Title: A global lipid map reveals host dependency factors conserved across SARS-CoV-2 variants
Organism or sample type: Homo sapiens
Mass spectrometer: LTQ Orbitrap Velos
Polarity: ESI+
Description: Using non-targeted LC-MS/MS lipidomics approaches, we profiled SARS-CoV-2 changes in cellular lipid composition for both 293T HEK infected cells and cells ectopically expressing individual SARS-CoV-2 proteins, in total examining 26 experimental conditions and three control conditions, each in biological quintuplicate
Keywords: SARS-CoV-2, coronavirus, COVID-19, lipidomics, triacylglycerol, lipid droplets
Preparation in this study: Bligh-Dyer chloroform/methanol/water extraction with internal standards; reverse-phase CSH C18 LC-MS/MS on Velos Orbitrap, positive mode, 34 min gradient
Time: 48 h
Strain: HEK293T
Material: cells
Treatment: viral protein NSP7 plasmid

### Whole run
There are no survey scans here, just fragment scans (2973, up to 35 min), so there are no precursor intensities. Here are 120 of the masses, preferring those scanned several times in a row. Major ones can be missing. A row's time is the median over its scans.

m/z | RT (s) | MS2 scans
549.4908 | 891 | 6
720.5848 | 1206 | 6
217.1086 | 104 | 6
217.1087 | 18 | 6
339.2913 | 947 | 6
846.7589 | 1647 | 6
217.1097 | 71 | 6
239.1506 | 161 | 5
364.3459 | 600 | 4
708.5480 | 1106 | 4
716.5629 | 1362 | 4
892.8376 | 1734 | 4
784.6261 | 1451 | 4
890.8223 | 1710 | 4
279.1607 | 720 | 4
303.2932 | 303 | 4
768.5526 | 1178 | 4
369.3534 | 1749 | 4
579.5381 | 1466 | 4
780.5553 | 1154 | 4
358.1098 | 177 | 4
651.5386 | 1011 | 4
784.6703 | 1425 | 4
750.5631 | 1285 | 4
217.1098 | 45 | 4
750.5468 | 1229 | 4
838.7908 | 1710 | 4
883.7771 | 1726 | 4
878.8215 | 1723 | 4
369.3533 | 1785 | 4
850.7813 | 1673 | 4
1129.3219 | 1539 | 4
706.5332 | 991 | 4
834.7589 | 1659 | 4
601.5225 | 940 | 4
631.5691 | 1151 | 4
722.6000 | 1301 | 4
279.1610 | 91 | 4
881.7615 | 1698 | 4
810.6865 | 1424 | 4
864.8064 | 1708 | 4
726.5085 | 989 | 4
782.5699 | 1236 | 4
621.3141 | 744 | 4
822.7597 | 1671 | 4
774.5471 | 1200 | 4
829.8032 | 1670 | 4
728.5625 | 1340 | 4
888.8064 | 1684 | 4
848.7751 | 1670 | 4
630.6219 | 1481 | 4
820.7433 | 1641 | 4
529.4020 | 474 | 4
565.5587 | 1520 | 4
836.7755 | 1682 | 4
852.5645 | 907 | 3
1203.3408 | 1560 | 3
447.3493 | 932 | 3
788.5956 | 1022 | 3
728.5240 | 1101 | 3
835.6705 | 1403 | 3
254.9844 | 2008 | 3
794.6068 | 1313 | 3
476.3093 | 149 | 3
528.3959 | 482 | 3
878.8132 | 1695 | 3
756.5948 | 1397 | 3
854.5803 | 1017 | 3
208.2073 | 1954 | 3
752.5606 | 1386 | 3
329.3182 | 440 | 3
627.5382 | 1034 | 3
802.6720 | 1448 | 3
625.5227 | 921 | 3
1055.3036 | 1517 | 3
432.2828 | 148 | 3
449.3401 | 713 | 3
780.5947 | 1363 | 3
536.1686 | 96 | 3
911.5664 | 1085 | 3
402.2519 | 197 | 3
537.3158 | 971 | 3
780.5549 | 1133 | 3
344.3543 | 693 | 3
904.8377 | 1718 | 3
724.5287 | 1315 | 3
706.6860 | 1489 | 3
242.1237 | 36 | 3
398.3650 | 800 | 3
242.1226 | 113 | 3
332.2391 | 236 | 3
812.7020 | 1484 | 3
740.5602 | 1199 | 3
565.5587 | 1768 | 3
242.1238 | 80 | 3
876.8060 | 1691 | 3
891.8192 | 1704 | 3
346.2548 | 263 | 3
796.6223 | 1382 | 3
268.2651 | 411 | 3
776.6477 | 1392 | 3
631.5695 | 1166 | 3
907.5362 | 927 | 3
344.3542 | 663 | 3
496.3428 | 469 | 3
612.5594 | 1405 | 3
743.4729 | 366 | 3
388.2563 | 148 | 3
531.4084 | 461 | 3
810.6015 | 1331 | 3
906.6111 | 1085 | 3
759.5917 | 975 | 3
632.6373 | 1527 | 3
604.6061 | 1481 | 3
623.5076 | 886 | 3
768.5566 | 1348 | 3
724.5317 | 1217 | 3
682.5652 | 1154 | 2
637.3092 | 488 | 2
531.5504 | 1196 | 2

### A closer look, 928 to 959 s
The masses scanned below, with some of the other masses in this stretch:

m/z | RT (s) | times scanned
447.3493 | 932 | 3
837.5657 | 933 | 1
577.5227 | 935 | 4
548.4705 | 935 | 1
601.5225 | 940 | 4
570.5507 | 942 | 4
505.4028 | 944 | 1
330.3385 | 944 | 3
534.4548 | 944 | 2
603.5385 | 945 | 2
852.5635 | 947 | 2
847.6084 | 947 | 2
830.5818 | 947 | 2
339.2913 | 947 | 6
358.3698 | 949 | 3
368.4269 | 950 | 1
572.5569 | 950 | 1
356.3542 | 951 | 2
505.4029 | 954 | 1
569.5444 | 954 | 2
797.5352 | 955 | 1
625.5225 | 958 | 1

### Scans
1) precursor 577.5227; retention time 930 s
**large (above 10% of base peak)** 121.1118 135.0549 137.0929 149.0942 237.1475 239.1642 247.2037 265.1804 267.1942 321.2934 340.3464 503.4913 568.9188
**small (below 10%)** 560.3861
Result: The ion is C37H69O4+. This scan alone may not settle the call.

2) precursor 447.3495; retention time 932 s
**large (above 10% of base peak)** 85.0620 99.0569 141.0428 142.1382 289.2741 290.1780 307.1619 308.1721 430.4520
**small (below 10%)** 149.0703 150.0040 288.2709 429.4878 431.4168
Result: Ion formula probably C28H47O4+. Some main peaks are unassigned, so the spectrum may be mixed.

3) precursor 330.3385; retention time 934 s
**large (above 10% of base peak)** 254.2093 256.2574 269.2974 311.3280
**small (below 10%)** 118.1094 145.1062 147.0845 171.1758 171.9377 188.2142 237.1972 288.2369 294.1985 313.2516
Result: Ion formula probably C20H44NO2+. Some main peaks are unassigned, so the spectrum may be mixed.

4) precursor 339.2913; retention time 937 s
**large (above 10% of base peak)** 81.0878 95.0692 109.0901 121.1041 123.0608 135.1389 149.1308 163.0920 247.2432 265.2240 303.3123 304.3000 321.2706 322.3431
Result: Ion formula probably C21H39O3+. Some main peaks are unassigned, so the spectrum may be mixed.

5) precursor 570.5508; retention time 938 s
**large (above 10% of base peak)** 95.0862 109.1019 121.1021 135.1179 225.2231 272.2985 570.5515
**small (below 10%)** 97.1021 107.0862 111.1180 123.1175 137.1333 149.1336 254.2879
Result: Low-mass fragments fit 149.1336 C11H17+, 137.1333 C10H17+, 135.1179 C10H15+, 123.1175 C9H15+, 121.1021 C9H13+, 111.1180 C8H15+, 109.1019 C8H13+, 107.0862 C8H11+, 97.1021 C7H13+, 95.0862 C7H11+. No confident formula. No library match.

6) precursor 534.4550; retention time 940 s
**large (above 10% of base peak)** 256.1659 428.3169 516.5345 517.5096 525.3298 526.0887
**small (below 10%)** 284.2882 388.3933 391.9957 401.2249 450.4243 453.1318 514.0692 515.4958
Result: Ion formula probably C33H60NO4+. This scan alone may not settle the call. Some main peaks are unassigned, so the spectrum may be mixed.

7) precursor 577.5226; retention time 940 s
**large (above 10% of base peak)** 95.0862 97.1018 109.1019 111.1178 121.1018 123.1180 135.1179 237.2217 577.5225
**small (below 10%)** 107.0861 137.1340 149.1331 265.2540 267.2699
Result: Likely formula C37H70O5 ([M+H-H2O]+, ion C37H69O4+). Likely class: Glycerolipids.
Peak formulas, by exact mass: 95.0862: C7H11+; 97.1018: C7H13+; 107.0861: C8H11+; 109.1019: C8H13+; 111.1178: C8H15+; 121.1018: C9H13+; 123.1180: C9H15+; 135.1179: C10H15+; 137.1340: C10H17+; 149.1331: C11H17+; 265.2540: C18H33O+; 267.2699: C18H35O+; 577.5225: precursor

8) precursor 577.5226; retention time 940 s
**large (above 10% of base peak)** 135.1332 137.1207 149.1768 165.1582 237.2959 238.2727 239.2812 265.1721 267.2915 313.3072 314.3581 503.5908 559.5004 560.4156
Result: The ion is C37H69O4+. This scan alone may not settle the call. Some main peaks are unassigned, so the spectrum may be mixed.

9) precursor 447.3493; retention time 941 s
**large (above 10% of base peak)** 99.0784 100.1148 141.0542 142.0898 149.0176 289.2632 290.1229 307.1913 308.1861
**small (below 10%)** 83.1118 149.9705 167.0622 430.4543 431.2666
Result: Ion formula probably C28H47O4+. This scan alone may not settle the call. Some main peaks are unassigned, so the spectrum may be mixed.

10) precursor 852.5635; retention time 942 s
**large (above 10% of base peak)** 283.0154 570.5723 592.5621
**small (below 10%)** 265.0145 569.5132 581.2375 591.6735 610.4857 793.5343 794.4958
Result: Ion formula probably C43H83NO13P+. This scan alone may not settle the call.

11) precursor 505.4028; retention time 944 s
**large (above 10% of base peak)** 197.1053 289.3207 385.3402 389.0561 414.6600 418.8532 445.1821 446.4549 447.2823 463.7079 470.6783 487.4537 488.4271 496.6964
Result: Ion formula probably C30H53N2O4+. This scan alone may not settle the call. Some main peaks are unassigned, so the spectrum may be mixed.

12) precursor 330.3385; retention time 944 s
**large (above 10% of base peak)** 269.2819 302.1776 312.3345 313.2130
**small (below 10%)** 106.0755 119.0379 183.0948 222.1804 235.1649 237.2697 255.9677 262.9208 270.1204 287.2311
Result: The ion is C20H44NO2+. This scan alone may not settle the call. Some main peaks are unassigned, so the spectrum may be mixed.

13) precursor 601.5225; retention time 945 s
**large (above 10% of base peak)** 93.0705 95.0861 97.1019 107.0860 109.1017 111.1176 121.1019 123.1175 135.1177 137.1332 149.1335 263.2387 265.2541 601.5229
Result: Likely formula C39H70O5 ([M+H-H2O]+, ion C39H69O4+).
Peak formulas, by exact mass: 93.0705: C7H9+; 95.0861: C7H11+; 97.1019: C7H13+; 107.0860: C8H11+; 109.1017: C8H13+; 111.1176: C8H15+; 121.1019: C9H13+; 123.1175: C9H15+; 135.1177: C10H15+; 137.1332: C10H17+; 149.1335: C11H17+; 263.2387: C18H31O+; 265.2541: C18H33O+; 601.5229: precursor

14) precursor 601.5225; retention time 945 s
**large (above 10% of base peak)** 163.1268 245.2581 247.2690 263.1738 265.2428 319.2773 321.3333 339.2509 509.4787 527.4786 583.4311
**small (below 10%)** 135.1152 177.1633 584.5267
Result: Ion formula probably C39H69O4+. This scan alone may not settle the call. Some main peaks are unassigned, so the spectrum may be mixed.

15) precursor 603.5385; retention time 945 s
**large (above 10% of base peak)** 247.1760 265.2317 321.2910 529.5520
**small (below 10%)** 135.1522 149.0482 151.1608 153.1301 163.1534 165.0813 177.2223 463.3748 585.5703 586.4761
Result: The ion is C39H71O4+. This scan alone may not settle the call. Some main peaks are unassigned, so the spectrum may be mixed.

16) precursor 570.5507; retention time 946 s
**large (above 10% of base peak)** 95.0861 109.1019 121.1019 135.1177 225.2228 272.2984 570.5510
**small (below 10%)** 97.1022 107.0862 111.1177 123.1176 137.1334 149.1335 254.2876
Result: Low-mass fragments fit 149.1335 C11H17+, 137.1334 C10H17+, 135.1177 C10H15+, 123.1176 C9H15+, 121.1019 C9H13+, 111.1177 C8H15+, 109.1019 C8H13+, 107.0862 C8H11+, 97.1022 C7H13+, 95.0861 C7H11+. No confident formula. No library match.

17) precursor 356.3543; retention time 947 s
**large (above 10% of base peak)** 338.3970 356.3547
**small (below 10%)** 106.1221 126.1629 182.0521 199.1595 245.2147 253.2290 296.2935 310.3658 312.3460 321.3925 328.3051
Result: Ion formula probably C22H46NO2+. Some main peaks are unassigned, so the spectrum may be mixed.

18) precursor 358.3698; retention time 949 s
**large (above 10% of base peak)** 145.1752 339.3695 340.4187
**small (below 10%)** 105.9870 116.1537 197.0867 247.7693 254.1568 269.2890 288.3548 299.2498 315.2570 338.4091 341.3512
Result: Ion formula probably C22H48NO2+.

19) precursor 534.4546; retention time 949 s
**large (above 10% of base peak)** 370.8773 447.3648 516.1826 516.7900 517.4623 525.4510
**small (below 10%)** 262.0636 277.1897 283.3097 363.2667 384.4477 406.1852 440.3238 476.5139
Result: Ion formula probably C33H60NO4+. This scan alone may not settle the call. Some main peaks are unassigned, so the spectrum may be mixed.

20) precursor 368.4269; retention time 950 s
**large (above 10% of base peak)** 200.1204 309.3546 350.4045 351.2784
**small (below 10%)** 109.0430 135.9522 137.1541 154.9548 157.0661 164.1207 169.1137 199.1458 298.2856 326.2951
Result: The ion is C25H54N+.
Peak formulas, by exact mass: 309.3546: C22H45+

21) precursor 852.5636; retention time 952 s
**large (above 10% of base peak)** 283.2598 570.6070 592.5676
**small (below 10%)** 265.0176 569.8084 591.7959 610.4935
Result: Ion formula probably C43H83NO13P+. This scan alone may not settle the call. Some main peaks are unassigned, so the spectrum may be mixed.

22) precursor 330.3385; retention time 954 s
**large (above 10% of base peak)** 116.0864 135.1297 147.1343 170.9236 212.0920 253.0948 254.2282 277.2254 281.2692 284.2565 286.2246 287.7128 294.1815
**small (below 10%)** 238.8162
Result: The ion is C20H44NO2+. Some main peaks are unassigned, so the spectrum may be mixed.

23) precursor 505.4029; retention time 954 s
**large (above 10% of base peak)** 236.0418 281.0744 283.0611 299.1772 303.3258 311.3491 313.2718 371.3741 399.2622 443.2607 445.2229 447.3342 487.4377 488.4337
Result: Ion formula probably C30H53N2O4+. This scan alone may not settle the call. Some main peaks are unassigned, so the spectrum may be mixed.

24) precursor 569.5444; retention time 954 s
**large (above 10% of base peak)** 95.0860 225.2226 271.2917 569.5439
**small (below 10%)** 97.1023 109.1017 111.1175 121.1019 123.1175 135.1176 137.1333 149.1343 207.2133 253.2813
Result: Low-mass fragments fit 137.1333 C10H17+, 135.1176 C10H15+, 123.1175 C9H15+, 121.1019 C9H13+, 111.1175 C8H15+, 109.1017 C8H13+, 97.1023 C7H13+, 95.0860 C7H11+. No confident formula. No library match.

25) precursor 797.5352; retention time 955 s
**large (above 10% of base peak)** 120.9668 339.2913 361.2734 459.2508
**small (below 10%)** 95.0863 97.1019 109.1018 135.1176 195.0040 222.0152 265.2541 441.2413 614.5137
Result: Ion formula probably C42H79NaO10P+.
Peak formulas, by exact mass: 195.0040: C3H9NaO6P+; 339.2913: C21H39O3+; 361.2734: C21H38NaO3+; 459.2508: C21H41NaO7P+

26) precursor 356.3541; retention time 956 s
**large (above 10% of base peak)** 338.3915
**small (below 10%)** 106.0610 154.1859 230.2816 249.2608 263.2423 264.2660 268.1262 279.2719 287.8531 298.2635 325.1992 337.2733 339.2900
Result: The ion is C22H46NO2+. Some main peaks are unassigned, so the spectrum may be mixed.

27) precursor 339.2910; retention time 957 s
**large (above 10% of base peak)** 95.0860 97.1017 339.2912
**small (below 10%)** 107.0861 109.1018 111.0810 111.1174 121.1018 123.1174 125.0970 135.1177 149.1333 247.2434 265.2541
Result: The ion is C21H39O3+. May be an in-source fragment.
Peak formulas, by exact mass: 95.0860: C7H11+; 97.1017: C7H13+; 107.0861: C8H11+; 109.1018: C8H13+; 111.0810: C7H11O+; 111.1174: C8H15+; 121.1018: C9H13+; 123.1174: C9H15+; 125.0970: C8H13O+; 135.1177: C10H15+; 149.1333: C11H17+; 247.2434: C18H31+; 265.2541: C18H33O+; 339.2912: precursor

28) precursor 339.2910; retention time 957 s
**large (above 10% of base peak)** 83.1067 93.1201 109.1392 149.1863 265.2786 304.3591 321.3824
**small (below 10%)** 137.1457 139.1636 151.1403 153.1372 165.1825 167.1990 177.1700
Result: The ion is C21H39O3+. This scan alone may not settle the call. Some main peaks are unassigned, so the spectrum may be mixed.

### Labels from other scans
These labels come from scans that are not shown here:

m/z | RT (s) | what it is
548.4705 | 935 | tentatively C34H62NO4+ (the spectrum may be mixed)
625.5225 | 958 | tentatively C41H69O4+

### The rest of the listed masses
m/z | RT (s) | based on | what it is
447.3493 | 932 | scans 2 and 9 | tentatively C28H47O4+ (the spectrum may be mixed)
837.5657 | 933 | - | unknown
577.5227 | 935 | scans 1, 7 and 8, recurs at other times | probably C37H70O5 [M+H-H2O]+ (perhaps background, or a peak's tail)
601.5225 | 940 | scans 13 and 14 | probably C39H70O5 [M+H-H2O]+
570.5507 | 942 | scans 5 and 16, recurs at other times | unknown (perhaps background, or a peak's tail)
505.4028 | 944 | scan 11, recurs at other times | tentatively C30H53N2O4+ (the spectrum may be mixed) (perhaps background, or a peak's tail)
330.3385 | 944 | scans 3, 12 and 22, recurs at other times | tentatively C20H44NO2+ (the spectrum may be mixed) (perhaps background, or a peak's tail)
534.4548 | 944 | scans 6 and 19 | tentatively C33H60NO4+ (the spectrum may be mixed)
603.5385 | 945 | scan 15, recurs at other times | probably C39H71O4+ (the spectrum may be mixed) (perhaps background, or a peak's tail)
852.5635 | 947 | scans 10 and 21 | tentatively C43H83NO13P+
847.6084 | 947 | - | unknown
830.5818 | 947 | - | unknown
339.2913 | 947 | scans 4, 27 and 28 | tentatively C21H39O3+ (the spectrum may be mixed)
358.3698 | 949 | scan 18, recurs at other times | tentatively C22H48NO2+ (perhaps background, or a peak's tail)
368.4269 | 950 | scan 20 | C25H54N+
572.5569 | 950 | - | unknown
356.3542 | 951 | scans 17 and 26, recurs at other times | tentatively C22H46NO2+ (the spectrum may be mixed) (perhaps background, or a peak's tail)
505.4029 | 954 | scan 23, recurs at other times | tentatively C30H53N2O4+ (the spectrum may be mixed) (perhaps background, or a peak's tail)
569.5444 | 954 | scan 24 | unknown
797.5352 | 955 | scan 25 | tentatively C42H79NaO10P+